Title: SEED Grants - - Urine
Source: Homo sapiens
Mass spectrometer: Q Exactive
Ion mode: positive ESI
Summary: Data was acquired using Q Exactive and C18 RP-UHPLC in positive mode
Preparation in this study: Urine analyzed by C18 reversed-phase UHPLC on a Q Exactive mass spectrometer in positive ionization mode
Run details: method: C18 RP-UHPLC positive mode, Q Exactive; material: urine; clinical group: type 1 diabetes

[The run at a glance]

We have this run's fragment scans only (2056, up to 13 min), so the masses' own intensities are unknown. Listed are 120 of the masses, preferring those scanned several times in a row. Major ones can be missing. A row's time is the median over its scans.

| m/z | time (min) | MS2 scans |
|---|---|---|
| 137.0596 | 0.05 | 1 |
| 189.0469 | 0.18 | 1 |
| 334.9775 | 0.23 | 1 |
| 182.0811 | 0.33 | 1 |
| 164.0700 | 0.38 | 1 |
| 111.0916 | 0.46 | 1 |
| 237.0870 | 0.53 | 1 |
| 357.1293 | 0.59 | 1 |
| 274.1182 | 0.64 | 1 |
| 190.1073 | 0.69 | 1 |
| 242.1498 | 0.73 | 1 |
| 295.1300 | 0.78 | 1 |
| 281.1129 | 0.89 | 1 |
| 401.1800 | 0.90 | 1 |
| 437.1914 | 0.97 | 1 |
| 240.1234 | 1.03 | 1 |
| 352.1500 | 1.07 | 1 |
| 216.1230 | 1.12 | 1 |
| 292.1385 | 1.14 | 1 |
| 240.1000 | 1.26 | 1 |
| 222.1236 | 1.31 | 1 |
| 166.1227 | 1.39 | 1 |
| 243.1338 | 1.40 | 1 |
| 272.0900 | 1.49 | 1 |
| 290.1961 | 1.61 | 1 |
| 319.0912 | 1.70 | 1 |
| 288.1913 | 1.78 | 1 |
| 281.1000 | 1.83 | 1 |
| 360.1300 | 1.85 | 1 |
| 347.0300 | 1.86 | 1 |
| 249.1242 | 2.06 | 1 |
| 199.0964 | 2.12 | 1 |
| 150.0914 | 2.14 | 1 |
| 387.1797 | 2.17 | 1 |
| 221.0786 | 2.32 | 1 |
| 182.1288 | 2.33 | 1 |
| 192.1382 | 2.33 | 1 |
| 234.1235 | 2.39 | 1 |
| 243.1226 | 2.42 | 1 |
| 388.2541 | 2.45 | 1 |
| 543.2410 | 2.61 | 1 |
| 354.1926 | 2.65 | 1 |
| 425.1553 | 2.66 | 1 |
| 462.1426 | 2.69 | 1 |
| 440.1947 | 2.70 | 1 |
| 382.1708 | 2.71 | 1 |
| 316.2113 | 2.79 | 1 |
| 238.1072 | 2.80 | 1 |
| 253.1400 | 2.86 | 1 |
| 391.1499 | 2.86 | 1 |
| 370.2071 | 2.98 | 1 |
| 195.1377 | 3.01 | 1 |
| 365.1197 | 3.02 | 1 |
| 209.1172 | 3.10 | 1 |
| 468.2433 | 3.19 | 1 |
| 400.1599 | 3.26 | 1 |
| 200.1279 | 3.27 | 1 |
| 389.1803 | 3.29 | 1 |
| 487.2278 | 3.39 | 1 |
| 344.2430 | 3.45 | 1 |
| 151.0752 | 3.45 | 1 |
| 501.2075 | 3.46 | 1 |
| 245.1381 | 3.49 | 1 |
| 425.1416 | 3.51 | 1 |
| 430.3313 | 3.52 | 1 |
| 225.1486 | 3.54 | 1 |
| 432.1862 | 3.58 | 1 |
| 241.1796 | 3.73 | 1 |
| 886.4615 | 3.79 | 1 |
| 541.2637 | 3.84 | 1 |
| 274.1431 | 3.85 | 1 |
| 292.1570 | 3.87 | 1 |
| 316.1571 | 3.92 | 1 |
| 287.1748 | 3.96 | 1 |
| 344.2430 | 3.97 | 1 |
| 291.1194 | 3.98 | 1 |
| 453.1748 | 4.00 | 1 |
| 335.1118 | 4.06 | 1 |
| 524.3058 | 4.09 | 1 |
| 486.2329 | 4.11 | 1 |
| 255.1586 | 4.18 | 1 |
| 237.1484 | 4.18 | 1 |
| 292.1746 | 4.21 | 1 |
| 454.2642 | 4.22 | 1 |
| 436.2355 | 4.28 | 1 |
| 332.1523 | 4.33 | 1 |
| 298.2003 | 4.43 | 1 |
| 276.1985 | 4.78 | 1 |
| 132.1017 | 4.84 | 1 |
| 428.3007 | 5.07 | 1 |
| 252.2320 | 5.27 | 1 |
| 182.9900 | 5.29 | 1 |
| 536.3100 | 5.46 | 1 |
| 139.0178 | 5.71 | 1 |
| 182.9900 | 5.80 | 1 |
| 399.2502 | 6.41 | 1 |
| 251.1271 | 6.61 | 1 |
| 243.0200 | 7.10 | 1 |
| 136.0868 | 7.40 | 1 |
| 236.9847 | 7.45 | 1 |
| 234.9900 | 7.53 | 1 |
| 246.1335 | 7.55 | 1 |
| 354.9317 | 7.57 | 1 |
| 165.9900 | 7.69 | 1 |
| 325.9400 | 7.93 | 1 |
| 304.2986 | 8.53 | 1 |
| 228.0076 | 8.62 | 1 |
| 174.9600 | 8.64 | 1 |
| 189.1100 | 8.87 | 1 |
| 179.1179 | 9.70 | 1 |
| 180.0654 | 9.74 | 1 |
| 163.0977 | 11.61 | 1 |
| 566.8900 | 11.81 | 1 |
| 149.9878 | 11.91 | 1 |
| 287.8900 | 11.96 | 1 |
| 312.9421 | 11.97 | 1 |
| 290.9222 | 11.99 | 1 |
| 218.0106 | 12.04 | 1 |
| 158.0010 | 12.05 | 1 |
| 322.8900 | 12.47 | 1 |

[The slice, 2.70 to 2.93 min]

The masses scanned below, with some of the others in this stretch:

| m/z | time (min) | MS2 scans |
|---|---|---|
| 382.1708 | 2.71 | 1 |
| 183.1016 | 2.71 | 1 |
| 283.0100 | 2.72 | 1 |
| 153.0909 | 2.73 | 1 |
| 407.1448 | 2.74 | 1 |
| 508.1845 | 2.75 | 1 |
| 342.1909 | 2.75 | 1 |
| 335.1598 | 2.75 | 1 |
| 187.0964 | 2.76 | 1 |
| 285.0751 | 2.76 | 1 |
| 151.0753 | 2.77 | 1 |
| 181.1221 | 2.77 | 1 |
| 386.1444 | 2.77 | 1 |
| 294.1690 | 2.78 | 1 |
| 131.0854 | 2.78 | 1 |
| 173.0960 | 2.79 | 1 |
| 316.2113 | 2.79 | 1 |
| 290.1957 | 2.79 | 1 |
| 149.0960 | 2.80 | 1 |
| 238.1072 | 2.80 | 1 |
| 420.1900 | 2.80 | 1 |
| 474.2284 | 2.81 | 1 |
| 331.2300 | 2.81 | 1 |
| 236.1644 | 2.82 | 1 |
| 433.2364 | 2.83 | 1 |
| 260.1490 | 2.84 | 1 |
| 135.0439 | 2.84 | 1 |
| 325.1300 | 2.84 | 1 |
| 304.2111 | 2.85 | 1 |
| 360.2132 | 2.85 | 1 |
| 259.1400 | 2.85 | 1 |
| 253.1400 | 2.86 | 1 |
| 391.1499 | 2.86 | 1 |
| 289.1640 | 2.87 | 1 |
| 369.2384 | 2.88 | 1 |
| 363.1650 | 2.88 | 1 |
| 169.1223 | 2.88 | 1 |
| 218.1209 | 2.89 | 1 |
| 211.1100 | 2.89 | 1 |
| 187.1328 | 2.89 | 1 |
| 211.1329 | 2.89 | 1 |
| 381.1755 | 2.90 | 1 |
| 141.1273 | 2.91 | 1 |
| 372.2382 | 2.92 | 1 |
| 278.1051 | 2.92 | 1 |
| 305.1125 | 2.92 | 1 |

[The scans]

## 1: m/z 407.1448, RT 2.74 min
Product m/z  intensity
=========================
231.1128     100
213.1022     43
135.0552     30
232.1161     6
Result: Tentative composition C19H23N2O8+. (p = 0.58).
Peak formulas, by exact mass:
  231.1128 C13H15N2O2+
  213.1022 C13H13N2O+
  135.0552 C7H7N2O+

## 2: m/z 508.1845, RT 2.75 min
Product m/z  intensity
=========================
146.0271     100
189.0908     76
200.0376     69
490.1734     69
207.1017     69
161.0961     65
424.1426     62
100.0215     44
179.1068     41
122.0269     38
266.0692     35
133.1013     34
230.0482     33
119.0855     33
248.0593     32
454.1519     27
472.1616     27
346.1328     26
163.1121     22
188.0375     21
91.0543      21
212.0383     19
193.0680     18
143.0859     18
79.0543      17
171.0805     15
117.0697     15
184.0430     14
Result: Tentative composition C21H34NO11S+. (p = 0.66).
Peak formulas, by exact mass:
  490.1734 C21H32NO10S+ loss of H2O
  454.1519 C21H28NO8S+ loss of 3 H2O
  424.1426 C20H26NO7S+
  346.1328 C15H24NO6S+
  266.0692 C9H16NO6S+
  248.0593 C9H14NO5S+
  230.0482 C9H12NO4S+
  212.0383 C9H10NO3S+
  207.1017 C12H15O3+
  200.0376 C8H10NO3S+
  193.0680 C11H13OS+
  189.0908 C12H13O2+
  188.0375 C7H10NO3S+
  184.0430 C8H10NO2S+
  179.1068 C11H15O2+
  171.0805 C12H11O+
  163.1121 C11H15O+
  161.0961 C11H13O+
  146.0271 C5H8NO2S+
  143.0859 C11H11+
  133.1013 C10H13+
  122.0269 C3H8NO2S+
  119.0855 C9H11+
  117.0697 C9H9+
  100.0215 C4H6NS+
  91.0543 C7H7+
  79.0543 C6H7+

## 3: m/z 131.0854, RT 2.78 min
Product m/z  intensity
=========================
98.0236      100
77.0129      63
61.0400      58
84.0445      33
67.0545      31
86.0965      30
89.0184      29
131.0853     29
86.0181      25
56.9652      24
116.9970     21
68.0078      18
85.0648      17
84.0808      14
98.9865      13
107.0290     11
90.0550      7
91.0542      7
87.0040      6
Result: Small ions: 91.0542 C7H7+, 67.0545 C5H7+.

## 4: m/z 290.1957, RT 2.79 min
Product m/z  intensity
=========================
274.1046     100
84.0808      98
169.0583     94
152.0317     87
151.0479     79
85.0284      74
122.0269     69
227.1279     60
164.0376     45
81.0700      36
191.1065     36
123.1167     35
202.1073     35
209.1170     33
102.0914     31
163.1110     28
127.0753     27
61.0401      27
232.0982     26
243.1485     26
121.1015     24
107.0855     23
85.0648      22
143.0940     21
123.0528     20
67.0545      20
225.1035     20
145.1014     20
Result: Ion formula C14H28NO5+; adduct and structure open. This scan alone may not settle the call. (p = 0.90).
Peak formulas, by exact mass:
  227.1279 C12H19O4+
  209.1170 C12H17O3+
  202.1073 C9H16NO4+ loss of C5H12O
  191.1065 C12H15O2+
  163.1110 C11H15O+
  145.1014 C11H13+
  127.0753 C7H11O2+
  123.1167 C9H15+
  121.1015 C9H13+
  107.0855 C8H11+
  102.0914 C5H12NO+
  85.0648 C5H9O+
  85.0284 C4H5O2+
  84.0808 C5H10N+
  81.0700 C6H9+
  67.0545 C5H7+

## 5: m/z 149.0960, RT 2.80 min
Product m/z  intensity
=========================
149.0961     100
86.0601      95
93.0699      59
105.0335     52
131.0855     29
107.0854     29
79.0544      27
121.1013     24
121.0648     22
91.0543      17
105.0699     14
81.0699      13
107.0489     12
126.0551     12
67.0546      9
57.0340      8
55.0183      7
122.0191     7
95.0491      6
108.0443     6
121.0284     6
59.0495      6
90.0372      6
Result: Ion formula C10H13O+; adduct and structure open. May be an in-source fragment. (p = 1.00).
Peak formulas, by exact mass:
  149.0961 precursor
  131.0855 C10H11+ loss of H2O
  121.1013 C9H13+ loss of CO
  121.0648 C8H9O+ loss of C2H4
  107.0854 C8H11+ loss of C2H2O
  107.0489 C7H7O+ loss of C3H6
  105.0699 C8H9+ loss of C2H4O
  105.0335 C7H5O+ loss of C3H8
  95.0491 C6H7O+ loss of C4H6
  93.0699 C7H9+ loss of C3H4O
  91.0543 C7H7+ loss of C3H6O
  81.0699 C6H9+ loss of C4H4O
  79.0544 C6H7+ loss of C4H6O
  67.0546 C5H7+ loss of C5H6O
  59.0495 C3H7O+ loss of C7H6
  57.0340 C3H5O+ loss of C7H8
  55.0183 C3H3O+ loss of C7H10

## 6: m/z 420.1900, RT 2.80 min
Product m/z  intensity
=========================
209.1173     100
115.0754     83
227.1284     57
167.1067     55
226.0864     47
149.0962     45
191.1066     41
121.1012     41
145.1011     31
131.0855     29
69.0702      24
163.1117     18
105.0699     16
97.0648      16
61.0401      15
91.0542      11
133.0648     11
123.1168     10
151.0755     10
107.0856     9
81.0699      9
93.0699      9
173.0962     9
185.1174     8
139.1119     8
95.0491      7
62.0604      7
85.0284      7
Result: Small ions: 163.1117 C11H15O+, 151.0755 C9H11O2+, 149.0962 C10H13O+, 145.1011 C11H13+, 139.1119 C9H15O+, 131.0855 C10H11+, 123.1168 C9H15+, 121.1012 C9H13+, 115.0754 C6H11O2+, 107.0856 C8H11+, 105.0699 C8H9+, 97.0648 C6H9O+, 95.0491 C6H7O+, 93.0699 C7H9+, 91.0542 C7H7+, 85.0284 C4H5O2+, 81.0699 C6H9+, 69.0702 C5H9+, 62.0604 C2H8NO+.

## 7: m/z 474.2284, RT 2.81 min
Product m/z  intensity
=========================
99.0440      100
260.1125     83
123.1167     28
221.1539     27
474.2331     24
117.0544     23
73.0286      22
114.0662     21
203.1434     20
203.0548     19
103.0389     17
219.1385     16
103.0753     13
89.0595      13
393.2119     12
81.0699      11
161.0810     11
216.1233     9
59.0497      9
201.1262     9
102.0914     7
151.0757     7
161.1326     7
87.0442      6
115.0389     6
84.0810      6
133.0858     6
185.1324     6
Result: Small ions: 161.1326 C12H17+, 161.0810 C7H13O4+, 151.0757 C9H11O2+, 133.0858 C6H13O3+, 123.1167 C9H15+, 117.0544 C5H9O3+, 115.0389 C5H7O3+, 114.0662 C4H8N3O+, 103.0753 C5H11O2+, 103.0389 C4H7O3+, 102.0914 C5H12NO+, 99.0440 C5H7O2+, 89.0595 C4H9O2+, 87.0442 C4H7O2+, 84.0810 C5H10N+, 81.0699 C6H9+, 73.0286 C3H5O2+, 59.0497 C3H7O+.

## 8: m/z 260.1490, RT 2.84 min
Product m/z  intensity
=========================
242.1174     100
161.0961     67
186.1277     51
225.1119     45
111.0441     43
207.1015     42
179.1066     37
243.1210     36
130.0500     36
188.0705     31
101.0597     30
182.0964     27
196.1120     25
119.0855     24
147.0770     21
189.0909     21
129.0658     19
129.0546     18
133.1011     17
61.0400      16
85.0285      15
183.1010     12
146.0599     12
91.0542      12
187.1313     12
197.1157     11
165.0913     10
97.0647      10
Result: Ion formula C12H22NO5+; adduct and structure open. (p = 0.98).
Peak formulas, by exact mass:
  225.1119 C12H17O4+ loss of H2O + NH3
  207.1015 C12H15O3+ loss of 2 H2O + NH3
  189.0909 C12H13O2+
  179.1066 C11H15O2+
  165.0913 C10H13O2+
  161.0961 C11H13O+
  146.0599 C9H8NO+
  133.1011 C10H13+
  130.0500 C5H8NO3+
  129.0546 C6H9O3+
  119.0855 C9H11+
  111.0441 C6H7O2+
  101.0597 C5H9O2+
  97.0647 C6H9O+
  91.0542 C7H7+
  85.0285 C4H5O2+

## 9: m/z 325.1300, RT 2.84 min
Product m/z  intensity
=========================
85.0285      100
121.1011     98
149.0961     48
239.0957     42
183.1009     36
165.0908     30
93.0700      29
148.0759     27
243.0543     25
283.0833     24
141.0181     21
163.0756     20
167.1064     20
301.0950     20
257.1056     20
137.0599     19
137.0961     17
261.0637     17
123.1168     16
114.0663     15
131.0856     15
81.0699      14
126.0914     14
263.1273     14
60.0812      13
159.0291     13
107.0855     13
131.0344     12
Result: Neutral losses: C3H6 to 283.0833. Small ions: 159.0291 C6H7O5+, 149.0961 C10H13O+, 137.0961 C9H13O+, 137.0599 C8H9O2+, 131.0856 C10H11+, 126.0914 C7H12NO+, 123.1168 C9H15+, 121.1011 C9H13+, 114.0663 C4H8N3O+, 107.0855 C8H11+, 93.0700 C7H9+, 85.0285 C4H5O2+, 81.0699 C6H9+, 60.0812 C3H10N+. Often a marker: 85.0285 (the acylcarnitine marker); isomers are possible.

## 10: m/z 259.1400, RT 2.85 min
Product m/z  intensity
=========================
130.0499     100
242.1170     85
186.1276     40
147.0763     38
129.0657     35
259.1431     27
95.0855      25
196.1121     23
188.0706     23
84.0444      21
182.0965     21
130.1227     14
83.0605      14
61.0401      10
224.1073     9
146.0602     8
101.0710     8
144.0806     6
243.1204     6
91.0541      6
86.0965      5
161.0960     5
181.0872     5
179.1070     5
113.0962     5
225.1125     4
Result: Tentative composition C10H19N4O4+. (p = 0.61). Class: Carboxylic acids and derivatives.
Peak formulas, by exact mass:
  259.1431 precursor
  147.0763 C5H11N2O3+
  146.0602 C9H8NO+
  130.1227 C7H16NO+
  130.0499 C5H8NO3+
  129.0657 C5H9N2O2+
  113.0962 C7H13O+
  101.0710 C4H9N2O+
  95.0855 C7H11+
  91.0541 C7H7+
  86.0965 C5H12N+
  84.0444 C4H6NO+
  83.0605 C4H7N2+

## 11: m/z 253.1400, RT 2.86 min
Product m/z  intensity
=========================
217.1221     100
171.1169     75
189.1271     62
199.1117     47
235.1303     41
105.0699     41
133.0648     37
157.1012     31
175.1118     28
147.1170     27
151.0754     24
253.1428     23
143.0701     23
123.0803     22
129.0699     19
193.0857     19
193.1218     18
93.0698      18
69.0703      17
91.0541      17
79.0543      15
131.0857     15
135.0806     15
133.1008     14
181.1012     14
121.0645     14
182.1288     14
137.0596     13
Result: Tentative composition C12H22NaO4+. Another ion of the same compound would help confirm this. (p = 0.61).
Peak formulas, by exact mass:
  253.1428 precursor
  235.1303 C12H20NaO3+ loss of H2O
  193.1218 C12H17O2+
  175.1118 C12H15O+
  157.1012 C12H13+
  151.0754 C9H11O2+
  147.1170 C11H15+
  143.0701 C7H11O3+
  137.0596 C8H9O2+
  135.0806 C9H11O+
  133.1008 C10H13+
  133.0648 C9H9O+
  131.0857 C10H11+
  129.0699 C10H9+
  123.0803 C8H11O+
  121.0645 C8H9O+
  105.0699 C8H9+
  93.0698 C7H9+
  91.0541 C7H7+
  79.0543 C6H7+
  69.0703 C5H9+

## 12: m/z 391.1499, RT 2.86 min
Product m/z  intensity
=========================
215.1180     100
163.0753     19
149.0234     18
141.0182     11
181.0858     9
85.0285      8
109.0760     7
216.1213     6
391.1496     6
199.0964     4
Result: Neutral losses: C6H8O6 to 215.1180. Tentative formulas, best first: C19H23N2O7+, score 0.70. If right, neutral C19H22N2O7, [M+H]+. Assuming C19H23N2O7+: assigned ions: 215.1180 C13H15N2O+, 199.0964 C10H15O4+, 181.0858 C10H13O3+, 163.0753 C10H11O2+, 149.0234 C8H5O3+, 141.0182 C6H5O4+, 109.0760 C6H9N2+, 85.0285 C4H5O2+.

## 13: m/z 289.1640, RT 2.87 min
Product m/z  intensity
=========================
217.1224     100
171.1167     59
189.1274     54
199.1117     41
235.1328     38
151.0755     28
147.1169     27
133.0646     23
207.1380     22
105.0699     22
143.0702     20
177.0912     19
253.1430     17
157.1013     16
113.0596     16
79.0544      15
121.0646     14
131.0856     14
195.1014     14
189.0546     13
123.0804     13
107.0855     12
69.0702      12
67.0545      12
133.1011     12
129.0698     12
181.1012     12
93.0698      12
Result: Tentative composition C14H25O6+. (p = 0.66).
Peak formulas, by exact mass:
  253.1430 C14H21O4+ loss of 2 H2O
  235.1328 C14H19O3+ loss of 3 H2O
  217.1224 C14H17O2+
  207.1380 C13H19O2+
  199.1117 C14H15O+
  195.1014 C11H15O3+
  189.1274 C13H17O+
  177.0912 C11H13O2+
  171.1167 C13H15+
  157.1013 C12H13+
  151.0755 C9H11O2+
  147.1169 C11H15+
  143.0702 C7H11O3+
  133.1011 C10H13+
  133.0646 C9H9O+
  131.0856 C10H11+
  129.0698 C10H9+
  123.0804 C8H11O+
  121.0646 C8H9O+
  113.0596 C6H9O2+
  107.0855 C8H11+
  105.0699 C8H9+
  93.0698 C7H9+
  79.0544 C6H7+
  69.0702 C5H9+
  67.0545 C5H7+

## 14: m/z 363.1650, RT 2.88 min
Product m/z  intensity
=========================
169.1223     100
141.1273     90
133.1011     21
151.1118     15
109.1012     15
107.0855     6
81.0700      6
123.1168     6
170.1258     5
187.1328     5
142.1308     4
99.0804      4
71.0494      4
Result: Likely formula C16H26O9 ([M+H]+, ion C16H27O9+). (p = 0.86).
Peak formulas, by exact mass:
  187.1328 C10H19O3+
  169.1223 C10H17O2+
  151.1118 C10H15O+
  141.1273 C9H17O+
  133.1011 C10H13+
  123.1168 C9H15+
  109.1012 C8H13+
  107.0855 C8H11+
  99.0804 C6H11O+
  81.0700 C6H9+
  71.0494 C4H7O+

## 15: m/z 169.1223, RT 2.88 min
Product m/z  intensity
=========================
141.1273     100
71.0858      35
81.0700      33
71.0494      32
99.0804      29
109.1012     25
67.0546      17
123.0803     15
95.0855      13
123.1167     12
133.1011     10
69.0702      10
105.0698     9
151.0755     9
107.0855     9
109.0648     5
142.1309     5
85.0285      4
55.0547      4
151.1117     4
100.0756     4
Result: Ion formula C10H17O2+; adduct and structure open. (p = 1.00).
Peak formulas, by exact mass:
  151.1117 C10H15O+ loss of H2O
  141.1273 C9H17O+ loss of CO
  133.1011 C10H13+ loss of 2 H2O
  123.1167 C9H15+ loss of CH2O2
  123.0803 C8H11O+ loss of C2H6O
  109.1012 C8H13+ loss of C2H4O2
  109.0648 C7H9O+ loss of C3H8O
  107.0855 C8H11+ loss of C2H6O2
  105.0698 C8H9+
  99.0804 C6H11O+ loss of C4H6O
  95.0855 C7H11+ loss of C3H6O2
  85.0285 C4H5O2+ loss of C6H12
  81.0700 C6H9+ loss of C4H8O2
  71.0858 C5H11+ loss of C5H6O2
  71.0494 C4H7O+ loss of C6H10O
  69.0702 C5H9+
  67.0546 C5H7+
  55.0547 C4H7+

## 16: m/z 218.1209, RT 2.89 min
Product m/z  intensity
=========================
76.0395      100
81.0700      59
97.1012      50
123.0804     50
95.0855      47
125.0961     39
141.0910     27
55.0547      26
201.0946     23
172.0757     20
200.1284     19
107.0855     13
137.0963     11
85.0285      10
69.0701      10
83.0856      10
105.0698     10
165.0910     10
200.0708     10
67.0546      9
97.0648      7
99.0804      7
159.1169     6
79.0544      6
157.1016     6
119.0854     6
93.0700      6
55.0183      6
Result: Tentative composition C10H20NO2S+. Another ion of the same compound would help confirm this. (p = 0.88).
Peak formulas, by exact mass:
  201.0946 C10H17O2S+ loss of NH3
  141.0910 C8H13O2+ loss of C2H7NS
  137.0963 C9H13O+
  125.0961 C8H13O+ loss of C2H7NOS
  123.0804 C8H11O+
  119.0854 C9H11+
  107.0855 C8H11+
  105.0698 C8H9+
  99.0804 C6H11O+
  97.1012 C7H13+
  97.0648 C6H9O+
  95.0855 C7H11+
  93.0700 C7H9+
  85.0285 C4H5O2+
  83.0856 C6H11+
  81.0700 C6H9+
  79.0544 C6H7+
  76.0395 C2H6NO2+
  69.0701 C5H9+
  67.0546 C5H7+
  55.0547 C4H7+
  55.0183 C3H3O+

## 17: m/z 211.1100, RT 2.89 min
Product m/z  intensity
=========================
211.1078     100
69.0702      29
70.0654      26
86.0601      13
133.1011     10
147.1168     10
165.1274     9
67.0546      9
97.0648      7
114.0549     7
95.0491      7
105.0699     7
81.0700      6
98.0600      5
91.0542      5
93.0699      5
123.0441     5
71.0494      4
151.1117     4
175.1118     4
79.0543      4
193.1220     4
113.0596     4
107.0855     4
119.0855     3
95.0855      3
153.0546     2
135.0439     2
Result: Tentative composition C10H15N2O3+. (p = 0.83).
Peak formulas, by exact mass:
  211.1078 precursor
  153.0546 C8H9O3+ loss of C2H6N2
  135.0439 C8H7O2+ loss of C2H8N2O
  123.0441 C7H7O2+ loss of C3H8N2O
  119.0855 C9H11+ loss of CH4N2O3
  114.0549 C5H8NO2+ loss of C5H7NO
  113.0596 C6H9O2+ loss of C4H6N2O
  107.0855 C8H11+
  105.0699 C8H9+
  98.0600 C5H8NO+
  97.0648 C6H9O+
  95.0855 C7H11+
  95.0491 C6H7O+
  93.0699 C7H9+
  91.0542 C7H7+
  86.0601 C4H8NO+
  81.0700 C6H9+
  79.0543 C6H7+
  71.0494 C4H7O+
  70.0654 C4H8N+
  69.0702 C5H9+
  67.0546 C5H7+

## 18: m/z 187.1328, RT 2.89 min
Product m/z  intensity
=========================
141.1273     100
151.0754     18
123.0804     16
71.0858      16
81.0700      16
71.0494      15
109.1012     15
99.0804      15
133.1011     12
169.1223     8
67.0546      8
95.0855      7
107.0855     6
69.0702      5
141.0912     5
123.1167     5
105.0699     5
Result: Ion formula C10H19O3+; adduct and structure open. (p = 1.00).
Peak formulas, by exact mass:
  169.1223 C10H17O2+ loss of H2O
  141.1273 C9H17O+ loss of CH2O2
  141.0912 C8H13O2+ loss of C2H6O
  133.1011 C10H13+ loss of 3 H2O
  123.1167 C9H15+ loss of CH2O2 + H2O
  123.0804 C8H11O+
  109.1012 C8H13+ loss of C2H6O3
  107.0855 C8H11+
  105.0699 C8H9+
  99.0804 C6H11O+ loss of C4H8O2
  95.0855 C7H11+ loss of C3H8O3
  81.0700 C6H9+
  71.0858 C5H11+
  71.0494 C4H7O+
  69.0702 C5H9+
  67.0546 C5H7+

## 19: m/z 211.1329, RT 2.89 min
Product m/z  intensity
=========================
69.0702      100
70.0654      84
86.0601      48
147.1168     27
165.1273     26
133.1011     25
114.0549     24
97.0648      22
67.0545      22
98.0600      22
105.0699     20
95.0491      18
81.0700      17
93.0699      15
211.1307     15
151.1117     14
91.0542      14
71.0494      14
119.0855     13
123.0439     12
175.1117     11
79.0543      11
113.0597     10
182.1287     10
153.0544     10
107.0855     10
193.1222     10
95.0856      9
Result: Neutral losses: 2 H2O to 175.1117, CH2O2 to 165.1273, C2H4O2 to 151.1117, CH2O2 + H2O to 147.1168. Small ions: 165.1273 C11H17O+, 153.0544 C8H9O3+, 151.1117 C10H15O+, 147.1168 C11H15+, 133.1011 C10H13+, 123.0439 C7H7O2+, 119.0855 C9H11+, 113.0597 C6H9O2+, 107.0855 C8H11+, 105.0699 C8H9+, 97.0648 C6H9O+, 95.0856 C7H11+, 95.0491 C6H7O+, 93.0699 C7H9+, 91.0542 C7H7+, 81.0700 C6H9+, 79.0543 C6H7+, 71.0494 C4H7O+, 69.0702 C5H9+, 67.0545 C5H7+.

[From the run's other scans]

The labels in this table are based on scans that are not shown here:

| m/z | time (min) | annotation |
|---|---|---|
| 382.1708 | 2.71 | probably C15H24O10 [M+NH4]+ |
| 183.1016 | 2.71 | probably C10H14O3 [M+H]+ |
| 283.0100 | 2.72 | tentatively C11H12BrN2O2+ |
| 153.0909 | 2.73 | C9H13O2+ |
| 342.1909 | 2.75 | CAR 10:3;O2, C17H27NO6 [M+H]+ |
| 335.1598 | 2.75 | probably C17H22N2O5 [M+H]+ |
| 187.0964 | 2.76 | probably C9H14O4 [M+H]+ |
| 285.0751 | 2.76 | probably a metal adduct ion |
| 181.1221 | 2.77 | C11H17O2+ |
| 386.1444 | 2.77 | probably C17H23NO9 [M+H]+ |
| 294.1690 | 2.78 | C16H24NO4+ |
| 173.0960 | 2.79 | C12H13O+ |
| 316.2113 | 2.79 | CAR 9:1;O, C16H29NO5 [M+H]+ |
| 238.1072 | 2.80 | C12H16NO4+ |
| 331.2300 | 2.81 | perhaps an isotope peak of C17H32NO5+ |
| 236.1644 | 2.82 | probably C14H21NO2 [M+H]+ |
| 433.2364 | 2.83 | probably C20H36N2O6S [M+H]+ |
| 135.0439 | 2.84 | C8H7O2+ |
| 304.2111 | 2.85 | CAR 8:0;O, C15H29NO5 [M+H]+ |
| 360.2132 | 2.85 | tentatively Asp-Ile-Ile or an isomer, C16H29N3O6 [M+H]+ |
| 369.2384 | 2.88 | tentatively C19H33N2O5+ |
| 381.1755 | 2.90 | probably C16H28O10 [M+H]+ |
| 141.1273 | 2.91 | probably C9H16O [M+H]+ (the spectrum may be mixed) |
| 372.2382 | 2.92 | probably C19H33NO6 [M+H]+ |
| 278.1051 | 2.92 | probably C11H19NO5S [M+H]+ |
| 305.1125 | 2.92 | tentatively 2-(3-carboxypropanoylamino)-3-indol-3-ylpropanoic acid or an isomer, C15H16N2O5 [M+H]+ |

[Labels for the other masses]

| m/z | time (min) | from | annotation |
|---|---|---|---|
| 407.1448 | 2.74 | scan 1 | tentatively C19H23N2O8+ |
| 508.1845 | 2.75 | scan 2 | tentatively C21H34NO11S+ |
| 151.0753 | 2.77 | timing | probably [M+H-2H2O]+ of the molecule that gives 187.0964 (C9H14O4) |
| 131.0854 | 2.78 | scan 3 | unknown |
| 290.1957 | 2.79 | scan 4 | probably C14H28NO5+ |
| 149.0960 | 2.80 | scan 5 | C10H13O+ |
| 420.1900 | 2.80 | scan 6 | unknown |
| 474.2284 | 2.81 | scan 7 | unknown |
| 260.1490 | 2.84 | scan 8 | C12H22NO5+ |
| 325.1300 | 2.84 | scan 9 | unknown |
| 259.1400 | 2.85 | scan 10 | tentatively C10H19N4O4+ |
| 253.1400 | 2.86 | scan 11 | tentatively C12H22NaO4+ |
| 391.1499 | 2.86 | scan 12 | unknown |
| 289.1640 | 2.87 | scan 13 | tentatively C14H25O6+ |
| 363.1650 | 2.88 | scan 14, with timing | probably [M+H-H2O]+ of the molecule that gives 381.1755 (C16H28O10) |
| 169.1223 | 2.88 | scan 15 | C10H17O2+ |
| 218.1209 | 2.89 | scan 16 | tentatively C10H20NO2S+ |
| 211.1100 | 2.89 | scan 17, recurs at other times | tentatively C10H15N2O3+ (perhaps background, or a peak's tail) |
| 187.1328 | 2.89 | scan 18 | C10H19O3+ |
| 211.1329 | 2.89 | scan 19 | unknown |

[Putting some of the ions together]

- At 2.76 min, 2 masses probably come from one molecule, C9H14O4: 187.0964 [M+H]+ and 151.0753 [M+H-2H2O]+.
- At 2.90 min, 2 masses probably come from one molecule, C16H28O10: 381.1755 [M+H]+ and 363.1650 [M+H-H2O]+.